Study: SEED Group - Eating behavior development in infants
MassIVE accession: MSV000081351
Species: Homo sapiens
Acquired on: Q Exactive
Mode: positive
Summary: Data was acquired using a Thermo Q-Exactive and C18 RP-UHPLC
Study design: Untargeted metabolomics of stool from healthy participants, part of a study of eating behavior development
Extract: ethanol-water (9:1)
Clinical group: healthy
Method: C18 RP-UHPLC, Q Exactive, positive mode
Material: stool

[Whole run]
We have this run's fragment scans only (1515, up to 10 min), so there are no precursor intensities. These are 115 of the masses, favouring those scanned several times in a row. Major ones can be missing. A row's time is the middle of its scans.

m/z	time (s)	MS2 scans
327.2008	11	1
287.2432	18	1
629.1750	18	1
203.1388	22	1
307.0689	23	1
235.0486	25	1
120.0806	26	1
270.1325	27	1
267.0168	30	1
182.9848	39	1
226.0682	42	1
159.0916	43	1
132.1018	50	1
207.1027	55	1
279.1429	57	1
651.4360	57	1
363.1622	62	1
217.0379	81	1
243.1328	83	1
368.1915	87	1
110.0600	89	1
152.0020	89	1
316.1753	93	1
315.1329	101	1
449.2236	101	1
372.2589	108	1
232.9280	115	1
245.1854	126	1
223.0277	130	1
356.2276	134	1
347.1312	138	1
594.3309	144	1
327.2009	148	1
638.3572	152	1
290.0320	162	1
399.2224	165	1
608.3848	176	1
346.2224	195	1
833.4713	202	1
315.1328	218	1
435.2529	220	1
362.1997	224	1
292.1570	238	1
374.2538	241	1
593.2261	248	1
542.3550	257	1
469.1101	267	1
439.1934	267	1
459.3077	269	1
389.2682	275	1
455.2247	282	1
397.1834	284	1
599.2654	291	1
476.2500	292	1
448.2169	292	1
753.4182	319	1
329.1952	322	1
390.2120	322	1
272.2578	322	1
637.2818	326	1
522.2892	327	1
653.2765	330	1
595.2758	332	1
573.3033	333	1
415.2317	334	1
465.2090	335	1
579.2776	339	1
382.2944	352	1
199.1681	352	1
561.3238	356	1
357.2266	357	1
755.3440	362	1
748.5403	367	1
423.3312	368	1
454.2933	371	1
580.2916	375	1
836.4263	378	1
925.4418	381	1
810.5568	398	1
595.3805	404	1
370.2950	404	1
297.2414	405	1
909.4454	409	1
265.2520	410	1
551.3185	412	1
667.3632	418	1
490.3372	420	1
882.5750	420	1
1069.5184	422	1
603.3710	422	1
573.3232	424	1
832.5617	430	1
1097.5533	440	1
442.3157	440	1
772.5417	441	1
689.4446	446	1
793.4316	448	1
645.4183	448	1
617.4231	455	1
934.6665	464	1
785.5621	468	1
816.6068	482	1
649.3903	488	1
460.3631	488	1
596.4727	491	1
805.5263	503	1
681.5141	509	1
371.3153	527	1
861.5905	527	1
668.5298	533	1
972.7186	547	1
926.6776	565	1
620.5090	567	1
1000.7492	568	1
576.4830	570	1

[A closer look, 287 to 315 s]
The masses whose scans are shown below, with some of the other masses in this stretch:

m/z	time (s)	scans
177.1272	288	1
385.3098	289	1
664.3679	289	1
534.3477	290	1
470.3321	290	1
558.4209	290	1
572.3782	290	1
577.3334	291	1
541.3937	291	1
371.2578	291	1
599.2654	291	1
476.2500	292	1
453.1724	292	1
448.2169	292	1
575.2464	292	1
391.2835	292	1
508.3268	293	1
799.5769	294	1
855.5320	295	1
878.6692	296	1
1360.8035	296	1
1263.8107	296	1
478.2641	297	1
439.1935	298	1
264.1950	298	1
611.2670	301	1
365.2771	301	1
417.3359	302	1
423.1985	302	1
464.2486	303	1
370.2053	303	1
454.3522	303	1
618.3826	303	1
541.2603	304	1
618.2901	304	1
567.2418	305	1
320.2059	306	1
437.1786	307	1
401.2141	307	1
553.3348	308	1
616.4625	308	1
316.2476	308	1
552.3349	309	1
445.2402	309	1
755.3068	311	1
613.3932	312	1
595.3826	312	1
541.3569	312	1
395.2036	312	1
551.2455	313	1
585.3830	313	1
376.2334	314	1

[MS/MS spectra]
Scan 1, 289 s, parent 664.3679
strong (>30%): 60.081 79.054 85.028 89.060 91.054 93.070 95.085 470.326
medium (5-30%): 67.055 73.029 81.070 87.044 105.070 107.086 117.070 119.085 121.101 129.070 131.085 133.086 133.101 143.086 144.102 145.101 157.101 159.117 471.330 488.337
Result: Best ion formula, uncertain: C35H54NO11+.
Peaks:
- 60.081 C3H10N+
- 67.055 C5H7+
- 73.029 C3H5O2+
- 79.054 C6H7+
- 81.070 C6H9+
- 85.028 C4H5O2+
- 87.044 C4H7O2+
- 89.060 C4H9O2+
- 91.054 C7H7+
- 93.070 C7H9+
- 95.085 C7H11+
- 105.070 C8H9+
- 107.086 C8H11+
- 117.070 C9H9+
- 119.085 C9H11+
- 121.101 C9H13+
- 129.070 C10H9+
- 131.085 C10H11+
- 143.086 C11H11+
- 144.102 C7H14NO2+
- 145.101 C11H13+
- 157.101 C12H13+
- 159.117 C12H15+
- 470.326 C29H44NO4+
- 488.337 C29H46NO5+

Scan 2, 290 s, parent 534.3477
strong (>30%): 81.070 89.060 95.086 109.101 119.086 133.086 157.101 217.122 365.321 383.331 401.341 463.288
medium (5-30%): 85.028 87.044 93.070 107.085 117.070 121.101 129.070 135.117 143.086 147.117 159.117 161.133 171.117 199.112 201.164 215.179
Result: Best ion formula, uncertain: C23H52NO12+. The call may need more than this one scan.
Peaks:
- 81.070 C6H9+
- 85.028 C4H5O2+
- 87.044 C4H7O2+
- 89.060 C4H9O2+
- 93.070 C7H9+
- 95.086 C7H11+
- 107.085 C8H11+
- 109.101 C8H13+
- 117.070 C9H9+
- 119.086 C9H11+
- 121.101 C9H13+
- 129.070 C10H9+
- 135.117 C10H15+
- 143.086 C11H11+
- 147.117 C11H15+
- 157.101 C12H13+
- 159.117 C12H15+
- 161.133 C12H17+
- 171.117 C13H15+
- 199.112 C14H15O+
- 201.164 C15H21+
- 215.179 C16H23+
- 217.122 C14H17O2+
- 463.288 C23H43O9+

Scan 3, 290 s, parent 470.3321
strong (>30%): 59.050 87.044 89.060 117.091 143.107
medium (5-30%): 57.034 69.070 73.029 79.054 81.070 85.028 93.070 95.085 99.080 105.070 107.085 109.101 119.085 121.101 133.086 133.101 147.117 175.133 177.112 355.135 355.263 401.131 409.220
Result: Best ion formula, uncertain: C22H48NO9+. This scan alone may not settle the call.
Peaks:
- 57.034 C3H5O+
- 59.050 C3H7O+
- 69.070 C5H9+
- 73.029 C3H5O2+
- 79.054 C6H7+
- 81.070 C6H9+
- 85.028 C4H5O2+
- 87.044 C4H7O2+
- 89.060 C4H9O2+
- 93.070 C7H9+
- 95.085 C7H11+
- 99.080 C6H11O+
- 105.070 C8H9+
- 107.085 C8H11+
- 109.101 C8H13+
- 117.091 C6H13O2+
- 119.085 C9H11+
- 121.101 C9H13+
- 143.107 C8H15O2+
- 147.117 C11H15+
- 175.133 C9H19O3+
- 177.112 C8H17O4+

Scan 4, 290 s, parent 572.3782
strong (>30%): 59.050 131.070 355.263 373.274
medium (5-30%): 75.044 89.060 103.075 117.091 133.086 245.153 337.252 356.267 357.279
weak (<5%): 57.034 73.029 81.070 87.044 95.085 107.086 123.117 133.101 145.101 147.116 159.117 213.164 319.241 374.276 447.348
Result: Likely formula C30H50O9 ([M+NH4]+, ion C30H54NO9+). Much of the strong signal is not assigned to this ion.

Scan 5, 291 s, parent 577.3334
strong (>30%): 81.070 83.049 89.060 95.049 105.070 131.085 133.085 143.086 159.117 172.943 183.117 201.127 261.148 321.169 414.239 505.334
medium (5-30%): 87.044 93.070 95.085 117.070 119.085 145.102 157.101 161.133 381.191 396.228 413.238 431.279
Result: Comes out with scan 4, and together they fit one molecule, C30H50O9, as [M+NH4]+ there and [M+Na]+ here. That would make the ion C30H50NaO9+.
Peaks:
- 81.070 C6H9+
- 83.049 C5H7O+
- 87.044 C4H7O2+
- 89.060 C4H9O2+
- 93.070 C7H9+
- 95.049 C6H7O+
- 95.085 C7H11+
- 105.070 C8H9+
- 117.070 C9H9+
- 119.085 C9H11+
- 131.085 C10H11+
- 143.086 C11H11+
- 145.102 C11H13+
- 157.101 C12H13+
- 159.117 C12H15+
- 161.133 C12H17+
- 183.117 C14H15+
- 201.127 C14H17O+
- 261.148 C16H21O3+
- 321.169 C18H25O5+
- 381.191 C20H29O7+
- 414.239 C23H35NaO5+•
- 431.279 C26H39O5+

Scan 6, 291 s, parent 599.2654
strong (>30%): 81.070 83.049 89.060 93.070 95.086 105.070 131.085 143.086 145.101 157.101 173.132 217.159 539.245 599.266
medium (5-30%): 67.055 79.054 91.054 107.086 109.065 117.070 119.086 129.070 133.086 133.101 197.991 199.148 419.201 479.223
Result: Best ion formula, uncertain: C27H44NaO13+. This ion alone may not settle the call.
Peaks:
- 67.055 C5H7+
- 79.054 C6H7+
- 81.070 C6H9+
- 83.049 C5H7O+
- 89.060 C4H9O2+
- 91.054 C7H7+
- 93.070 C7H9+
- 95.086 C7H11+
- 105.070 C8H9+
- 107.086 C8H11+
- 109.065 C7H9O+
- 117.070 C9H9+
- 119.086 C9H11+
- 129.070 C10H9+
- 131.085 C10H11+
- 143.086 C11H11+
- 145.101 C11H13+
- 157.101 C12H13+
- 173.132 C13H17+
- 199.148 C15H19+
- 217.159 C15H21O+
- 539.245 C25H40NaO11+ (loss of C2H4O2)
- 599.266 precursor

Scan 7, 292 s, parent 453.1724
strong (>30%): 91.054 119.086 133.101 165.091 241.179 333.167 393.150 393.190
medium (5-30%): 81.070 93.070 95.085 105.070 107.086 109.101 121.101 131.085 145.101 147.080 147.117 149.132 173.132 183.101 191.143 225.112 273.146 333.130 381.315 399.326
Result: Candidate ion formulas, none certain: C20H30NaO10+ 0.34. By mass alone: 173.132 C13H17+, 149.132 C11H17+, 147.117 C11H15+, 145.101 C11H13+, 131.085 C10H11+, 121.101 C9H13+, 119.086 C9H11+, 109.101 C8H13+, 107.086 C8H11+, 105.070 C8H9+, 95.085 C7H11+, 93.070 C7H9+, 91.054 C7H7+, 81.070 C6H9+.

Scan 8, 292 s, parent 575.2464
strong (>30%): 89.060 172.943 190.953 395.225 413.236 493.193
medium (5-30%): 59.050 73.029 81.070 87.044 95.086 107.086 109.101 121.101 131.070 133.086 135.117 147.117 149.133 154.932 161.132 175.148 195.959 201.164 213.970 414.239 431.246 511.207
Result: By mass alone: 161.132 C12H17+, 149.133 C11H17+, 147.117 C11H15+, 135.117 C10H15+, 131.070 C6H11O3+, 121.101 C9H13+, 109.101 C8H13+, 107.086 C8H11+, 95.086 C7H11+, 89.060 C4H9O2+, 87.044 C4H7O2+, 81.070 C6H9+, 73.029 C3H5O2+, 59.050 C3H7O+.

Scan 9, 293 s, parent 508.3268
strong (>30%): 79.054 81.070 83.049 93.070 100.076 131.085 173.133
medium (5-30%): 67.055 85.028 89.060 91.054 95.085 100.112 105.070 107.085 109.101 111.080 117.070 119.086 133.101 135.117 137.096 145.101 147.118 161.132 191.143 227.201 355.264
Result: Best ion formula, uncertain: C28H46NO7+.
Peaks:
- 67.055 C5H7+
- 79.054 C6H7+
- 81.070 C6H9+
- 83.049 C5H7O+
- 85.028 C4H5O2+
- 91.054 C7H7+
- 93.070 C7H9+
- 95.085 C7H11+
- 100.076 C5H10NO+
- 100.112 C6H14N+
- 105.070 C8H9+
- 107.085 C8H11+
- 109.101 C8H13+
- 111.080 C7H11O+
- 117.070 C9H9+
- 119.086 C9H11+
- 131.085 C10H11+
- 135.117 C10H15+
- 137.096 C9H13O+
- 145.101 C11H13+
- 161.132 C12H17+
- 173.133 C13H17+
- 191.143 C13H19O+
- 227.201 C14H27O2+
- 355.264 C24H35O2+
Chance of each structure:
- Borrelidin J, CC(CC(C)CC(C)C(O)C(C#N)=CC=CCC(O)C1CCCC1C(=O)O)CC(C)C(O)CC(=O)O as [M+H]+: 0.08
- CC(CCC(=O)O)C1CCC2C3C(=O)CC4CC(OC(=O)CCC(=O)O)CCC4(C)C3CCC12C as [M+NH4]+: 0.06
- Hemibrevetoxin B, C=CC=CCCC1OC2CCC3(C)OC4C(O)CC(CC(=C)C=O)OC4CC3OC2CCC1(C)O as [M+NH4]+: 0.05
- none of these: 0.81

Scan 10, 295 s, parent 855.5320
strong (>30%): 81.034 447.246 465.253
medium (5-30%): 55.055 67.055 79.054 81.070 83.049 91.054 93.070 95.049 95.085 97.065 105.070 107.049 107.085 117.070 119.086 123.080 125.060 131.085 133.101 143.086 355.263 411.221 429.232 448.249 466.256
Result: By mass alone: 143.086 C11H11+, 131.085 C10H11+, 125.060 C7H9O2+, 123.080 C8H11O+, 119.086 C9H11+, 117.070 C9H9+, 107.085 C8H11+, 107.049 C7H7O+, 105.070 C8H9+, 97.065 C6H9O+, 95.085 C7H11+, 95.049 C6H7O+, 93.070 C7H9+, 91.054 C7H7+, 83.049 C5H7O+, 81.070 C6H9+, 81.034 C5H5O+, 79.054 C6H7+, 67.055 C5H7+, 55.055 C4H7+.

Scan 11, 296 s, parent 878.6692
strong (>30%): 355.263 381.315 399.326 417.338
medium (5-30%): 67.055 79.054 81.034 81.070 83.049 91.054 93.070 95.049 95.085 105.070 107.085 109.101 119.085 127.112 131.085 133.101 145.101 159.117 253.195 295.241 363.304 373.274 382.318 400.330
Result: By mass alone: 159.117 C12H15+, 145.101 C11H13+, 131.085 C10H11+, 127.112 C8H15O+, 119.085 C9H11+, 109.101 C8H13+, 107.085 C8H11+, 105.070 C8H9+, 95.085 C7H11+, 95.049 C6H7O+, 93.070 C7H9+, 91.054 C7H7+, 83.049 C5H7O+, 81.070 C6H9+, 81.034 C5H5O+, 79.054 C6H7+, 67.055 C5H7+.

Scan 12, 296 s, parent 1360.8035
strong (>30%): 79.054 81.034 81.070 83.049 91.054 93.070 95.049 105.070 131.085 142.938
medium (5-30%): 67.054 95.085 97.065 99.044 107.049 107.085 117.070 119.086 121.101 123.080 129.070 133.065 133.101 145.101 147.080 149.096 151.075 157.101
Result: By mass alone: 157.101 C12H13+, 149.096 C10H13O+, 145.101 C11H13+, 131.085 C10H11+, 129.070 C10H9+, 123.080 C8H11O+, 121.101 C9H13+, 119.086 C9H11+, 117.070 C9H9+, 107.085 C8H11+, 107.049 C7H7O+, 105.070 C8H9+, 99.044 C5H7O2+, 97.065 C6H9O+, 95.085 C7H11+, 95.049 C6H7O+, 93.070 C7H9+, 91.054 C7H7+, 83.049 C5H7O+, 81.070 C6H9+, 81.034 C5H5O+, 79.054 C6H7+, 67.054 C5H7+.

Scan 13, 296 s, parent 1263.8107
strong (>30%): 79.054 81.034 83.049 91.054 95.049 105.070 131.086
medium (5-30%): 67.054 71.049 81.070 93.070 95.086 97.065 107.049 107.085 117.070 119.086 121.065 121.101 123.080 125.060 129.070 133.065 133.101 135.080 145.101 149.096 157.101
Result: By mass alone: 157.101 C12H13+, 149.096 C10H13O+, 145.101 C11H13+, 135.080 C9H11O+, 131.086 C10H11+, 129.070 C10H9+, 125.060 C7H9O2+, 123.080 C8H11O+, 121.101 C9H13+, 121.065 C8H9O+, 119.086 C9H11+, 117.070 C9H9+, 107.085 C8H11+, 107.049 C7H7O+, 105.070 C8H9+, 97.065 C6H9O+, 95.086 C7H11+, 95.049 C6H7O+, 93.070 C7H9+, 91.054 C7H7+, 83.049 C5H7O+, 81.070 C6H9+, 81.034 C5H5O+, 79.054 C6H7+, 71.049 C4H7O+, 67.054 C5H7+.

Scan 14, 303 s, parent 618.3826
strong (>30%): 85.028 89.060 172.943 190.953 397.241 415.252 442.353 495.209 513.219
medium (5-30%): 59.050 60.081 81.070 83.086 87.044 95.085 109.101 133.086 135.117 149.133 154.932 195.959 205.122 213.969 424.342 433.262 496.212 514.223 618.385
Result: Best ion formula, uncertain: C31H56NO11+. This scan alone may not settle the call.
Peaks:
- 59.050 C3H7O+
- 60.081 C3H10N+
- 81.070 C6H9+
- 83.086 C6H11+
- 85.028 C4H5O2+
- 87.044 C4H7O2+
- 89.060 C4H9O2+
- 95.085 C7H11+
- 109.101 C8H13+
- 135.117 C10H15+
- 149.133 C11H17+
- 205.122 C13H17O2+
- 415.252 C18H39O10+
- 424.342 C25H46NO4+
- 442.353 C25H48NO5+
- 618.385 precursor

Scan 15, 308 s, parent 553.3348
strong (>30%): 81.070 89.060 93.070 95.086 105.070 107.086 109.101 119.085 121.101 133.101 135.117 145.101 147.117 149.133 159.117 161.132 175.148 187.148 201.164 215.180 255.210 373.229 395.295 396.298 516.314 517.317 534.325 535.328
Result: Composition C33H46NO6+; not identified further. Likely class: Steroids and steroid derivatives. The selected precursor is its M+1 isotope peak.

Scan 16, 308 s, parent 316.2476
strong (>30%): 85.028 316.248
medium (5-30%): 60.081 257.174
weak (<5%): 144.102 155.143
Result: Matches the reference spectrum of CAR 10:0: C17H33NO4, ion [M+H]+.
Peaks:
- 60.081 C3H10N+
- 85.028 C4H5O2+
- 144.102 C7H14NO2+
- 155.143 C10H19O+
- 257.174 C14H25O4+ (loss of C3H9N)
- 316.248 precursor

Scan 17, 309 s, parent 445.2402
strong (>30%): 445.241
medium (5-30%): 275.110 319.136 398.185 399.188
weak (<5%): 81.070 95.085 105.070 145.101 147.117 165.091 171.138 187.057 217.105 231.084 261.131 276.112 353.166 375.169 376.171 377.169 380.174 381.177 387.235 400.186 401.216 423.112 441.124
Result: Likely formula C20H38O9 ([M+Na]+, ion C20H38NaO9+).
Peaks:
- 171.138 C10H19O2+
- 187.057 C6H12NaO5+
- 217.105 C8H18NaO5+
- 231.084 C8H16NaO6+
- 261.131 C10H22NaO6+
- 275.110 C10H20NaO7+
- 319.136 C12H24NaO8+
- 387.235 C18H36NaO7+ (loss of C2H2O2)
- 445.241 precursor
Chance of each structure for C20H38O9 [M+Na]+:
- CCCCCCCC(=O)OCCOCCOCCOCCOCCOCC(=O)O: 0.43
- CCCCC(CC)C(=O)OCCOCCOCCOCCOCCOCC(=O)O: 0.15
- none of these: 0.42

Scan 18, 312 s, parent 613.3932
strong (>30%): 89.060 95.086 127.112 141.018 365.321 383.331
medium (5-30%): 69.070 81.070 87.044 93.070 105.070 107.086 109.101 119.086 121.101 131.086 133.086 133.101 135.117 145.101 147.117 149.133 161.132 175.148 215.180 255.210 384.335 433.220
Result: Likely formula C33H56O10 ([M+H]+, ion C33H57O10+).
Peaks:
- 69.070 C5H9+
- 81.070 C6H9+
- 87.044 C4H7O2+
- 89.060 C4H9O2+
- 93.070 C7H9+
- 95.086 C7H11+
- 105.070 C8H9+
- 107.086 C8H11+
- 109.101 C8H13+
- 119.086 C9H11+
- 121.101 C9H13+
- 127.112 C8H15O+
- 131.086 C10H11+
- 135.117 C10H15+
- 141.018 C6H5O4+
- 145.101 C11H13+
- 147.117 C11H15+
- 149.133 C11H17+
- 161.132 C12H17+
- 175.148 C13H19+
- 215.180 C16H23+
- 255.210 C19H27+
- 383.331 C27H43O+

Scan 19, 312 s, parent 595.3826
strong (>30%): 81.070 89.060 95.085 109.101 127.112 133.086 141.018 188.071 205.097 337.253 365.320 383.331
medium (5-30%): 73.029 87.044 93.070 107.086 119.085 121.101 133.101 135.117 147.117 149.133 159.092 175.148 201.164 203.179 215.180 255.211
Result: Composition C33H55O9+; not identified further. This ion alone may not settle the call.
Peaks:
- 73.029 C3H5O2+
- 81.070 C6H9+
- 87.044 C4H7O2+
- 93.070 C7H9+
- 95.085 C7H11+
- 107.086 C8H11+
- 109.101 C8H13+
- 119.085 C9H11+
- 121.101 C9H13+
- 127.112 C8H15O+
- 135.117 C10H15+
- 141.018 C6H5O4+
- 147.117 C11H15+
- 149.133 C11H17+
- 175.148 C13H19+
- 201.164 C15H21+
- 203.179 C15H23+
- 215.180 C16H23+
- 255.211 C19H27+
- 365.320 C27H41+
- 383.331 C27H43O+

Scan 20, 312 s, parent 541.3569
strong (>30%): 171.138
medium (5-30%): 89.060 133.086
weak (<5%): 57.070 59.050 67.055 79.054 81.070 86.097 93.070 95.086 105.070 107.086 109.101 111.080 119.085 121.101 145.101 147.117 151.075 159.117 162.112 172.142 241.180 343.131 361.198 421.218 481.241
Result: [M+H]+ of C26H52O11; best candidate, uncertain: CCCCCCCC(=O)OCCOCCOCCOCCOCCOCCOCCOCCOCCO.
Peaks:
- 57.070 C4H9+
- 81.070 C6H9+
- 89.060 C4H9O2+
- 151.075 C9H11O2+
- 171.138 C10H19O2+
Chance of each structure for C26H52O11 [M+H]+:
- CCCCCCCC(=O)OCCOCCOCCOCCOCCOCCOCCOCCOCCO: 0.59
- CCCCC(CC)C(=O)OCCOCCOCCOCCOCCOCCOCCOCCOCCO: 0.04
- none of these: 0.37

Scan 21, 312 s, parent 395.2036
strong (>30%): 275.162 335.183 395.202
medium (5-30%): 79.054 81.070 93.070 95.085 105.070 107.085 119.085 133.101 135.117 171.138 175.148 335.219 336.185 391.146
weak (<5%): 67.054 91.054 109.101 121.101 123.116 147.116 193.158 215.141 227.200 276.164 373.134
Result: Likely formula C19H32O7 ([M+Na]+, ion C19H32NaO7+).
Peaks:
- 79.054 C6H7+
- 81.070 C6H9+
- 91.054 C7H7+
- 93.070 C7H9+
- 95.085 C7H11+
- 105.070 C8H9+
- 107.085 C8H11+
- 109.101 C8H13+
- 119.085 C9H11+
- 121.101 C9H13+
- 135.117 C10H15+
- 171.138 C10H19O2+
- 175.148 C13H19+
- 193.158 C13H21O+
- 227.200 C14H27O2+
- 275.162 C15H24NaO3+
- 335.183 C17H28NaO5+ (loss of C2H4O2)
- 395.202 precursor

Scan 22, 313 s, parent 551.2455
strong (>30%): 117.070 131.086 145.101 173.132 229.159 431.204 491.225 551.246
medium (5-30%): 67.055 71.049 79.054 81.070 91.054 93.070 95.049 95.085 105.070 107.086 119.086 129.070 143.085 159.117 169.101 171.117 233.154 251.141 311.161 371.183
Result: Likely formula C26H40O11 ([M+Na]+, ion C26H40NaO11+).
Peaks:
- 67.055 C5H7+
- 71.049 C4H7O+
- 79.054 C6H7+
- 81.070 C6H9+
- 91.054 C7H7+
- 93.070 C7H9+
- 95.049 C6H7O+
- 95.085 C7H11+
- 105.070 C8H9+
- 107.086 C8H11+
- 117.070 C9H9+
- 119.086 C9H11+
- 129.070 C10H9+
- 131.086 C10H11+
- 143.085 C11H11+
- 145.101 C11H13+
- 159.117 C12H15+
- 169.101 C13H13+
- 171.117 C13H15+
- 173.132 C13H17+
- 229.159 C16H21O+
- 233.154 C15H21O2+
- 251.141 C16H20NaO+
- 311.161 C18H24NaO3+
- 371.183 C20H28NaO5+
- 431.204 C22H32NaO7+
- 491.225 C24H36NaO9+ (loss of C2H4O2)
- 551.246 precursor

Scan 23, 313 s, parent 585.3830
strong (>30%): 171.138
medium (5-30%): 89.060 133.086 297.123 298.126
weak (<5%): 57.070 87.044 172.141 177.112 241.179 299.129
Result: [M+H]+ of C28H56O12; best candidate, uncertain: CCCCCCCC(=O)OCCOCCOCCOCCOCCOCCOCCOCCOCCOCCO.
Peaks:
- 57.070 C4H9+
- 89.060 C4H9O2+
- 171.138 C10H19O2+
Chance of each structure for C28H56O12 [M+H]+:
- CCCCCCCC(=O)OCCOCCOCCOCCOCCOCCOCCOCCOCCOCCO: 0.53
- CCCCC(CC)C(=O)OCCOCCOCCOCCOCCOCCOCCOCCOCCOCCO: 0.11
- none of these: 0.36

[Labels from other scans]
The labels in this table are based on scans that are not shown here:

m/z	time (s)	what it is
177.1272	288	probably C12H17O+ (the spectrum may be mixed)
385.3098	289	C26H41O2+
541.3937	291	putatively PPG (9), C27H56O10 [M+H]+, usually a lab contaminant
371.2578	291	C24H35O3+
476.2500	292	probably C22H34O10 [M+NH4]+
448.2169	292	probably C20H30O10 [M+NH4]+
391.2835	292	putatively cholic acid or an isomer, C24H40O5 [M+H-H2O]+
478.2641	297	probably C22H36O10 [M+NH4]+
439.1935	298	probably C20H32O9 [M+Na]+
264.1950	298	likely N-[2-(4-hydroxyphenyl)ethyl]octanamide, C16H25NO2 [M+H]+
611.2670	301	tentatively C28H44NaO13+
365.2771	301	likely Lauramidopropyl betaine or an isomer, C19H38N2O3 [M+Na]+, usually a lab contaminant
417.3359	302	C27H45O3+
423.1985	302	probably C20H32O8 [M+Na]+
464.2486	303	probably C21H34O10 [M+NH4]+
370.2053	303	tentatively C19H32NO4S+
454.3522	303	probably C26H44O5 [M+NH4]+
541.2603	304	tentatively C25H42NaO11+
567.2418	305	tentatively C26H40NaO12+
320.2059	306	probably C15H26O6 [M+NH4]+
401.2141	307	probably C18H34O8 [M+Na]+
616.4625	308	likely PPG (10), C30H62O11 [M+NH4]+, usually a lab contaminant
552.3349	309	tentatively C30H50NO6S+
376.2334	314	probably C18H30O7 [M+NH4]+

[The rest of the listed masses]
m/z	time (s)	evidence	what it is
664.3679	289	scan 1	tentatively C35H54NO11+
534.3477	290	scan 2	tentatively C23H52NO12+
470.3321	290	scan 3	tentatively C22H48NO9+
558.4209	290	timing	probably [M+NH4]+ of the molecule that gives 541.3937 (putatively PPG (9)), usually a lab contaminant
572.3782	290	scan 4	probably C30H50O9 [M+NH4]+ (the spectrum may be mixed)
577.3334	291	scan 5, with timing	probably [M+Na]+ of the molecule that gives 572.3782 (C30H50O9)
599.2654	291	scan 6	tentatively C27H44NaO13+
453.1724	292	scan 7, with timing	probably [M+Na]+ of the molecule that gives 448.2169 (C20H30O10)
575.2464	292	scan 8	unknown
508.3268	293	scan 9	tentatively C28H46NO7+
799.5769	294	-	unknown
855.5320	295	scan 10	unknown
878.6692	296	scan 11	unknown
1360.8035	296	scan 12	unknown
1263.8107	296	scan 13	unknown
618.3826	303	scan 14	tentatively C31H56NO11+
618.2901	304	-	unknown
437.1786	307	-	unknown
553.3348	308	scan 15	perhaps an isotope peak of C33H46NO6+
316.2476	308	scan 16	putatively CAR 10:0, C17H33NO4 [M+H]+
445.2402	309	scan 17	probably C20H38O9 [M+Na]+
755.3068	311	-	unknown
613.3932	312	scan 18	probably C33H56O10 [M+H]+
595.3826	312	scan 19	probably C33H55O9+
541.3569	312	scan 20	tentatively CCCCCCCC(=O)OCCOCCOCCOCCOCCOCCOCCOCCOCCO, C26H52O11 [M+H]+, usually a lab contaminant
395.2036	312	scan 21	probably C19H32O7 [M+Na]+
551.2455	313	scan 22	probably C26H40O11 [M+Na]+
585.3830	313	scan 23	tentatively CCCCCCCC(=O)OCCOCCOCCOCCOCCOCCOCCOCCOCCOCCO, C28H56O12 [M+H]+, usually a lab contaminant

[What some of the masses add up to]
- At 290 s, 2 masses probably come from one molecule, C30H50O9: 572.3782 [M+NH4]+ and 577.3334 [M+Na]+.
- At 291 s, 2 masses probably come from one molecule, putatively PPG (9) (C27H56O10), usually a lab contaminant: 541.3937 [M+H]+ and 558.4209 [M+NH4]+.
- At 292 s, 2 masses probably come from one molecule, C20H30O10: 448.2169 [M+NH4]+ and 453.1724 [M+Na]+.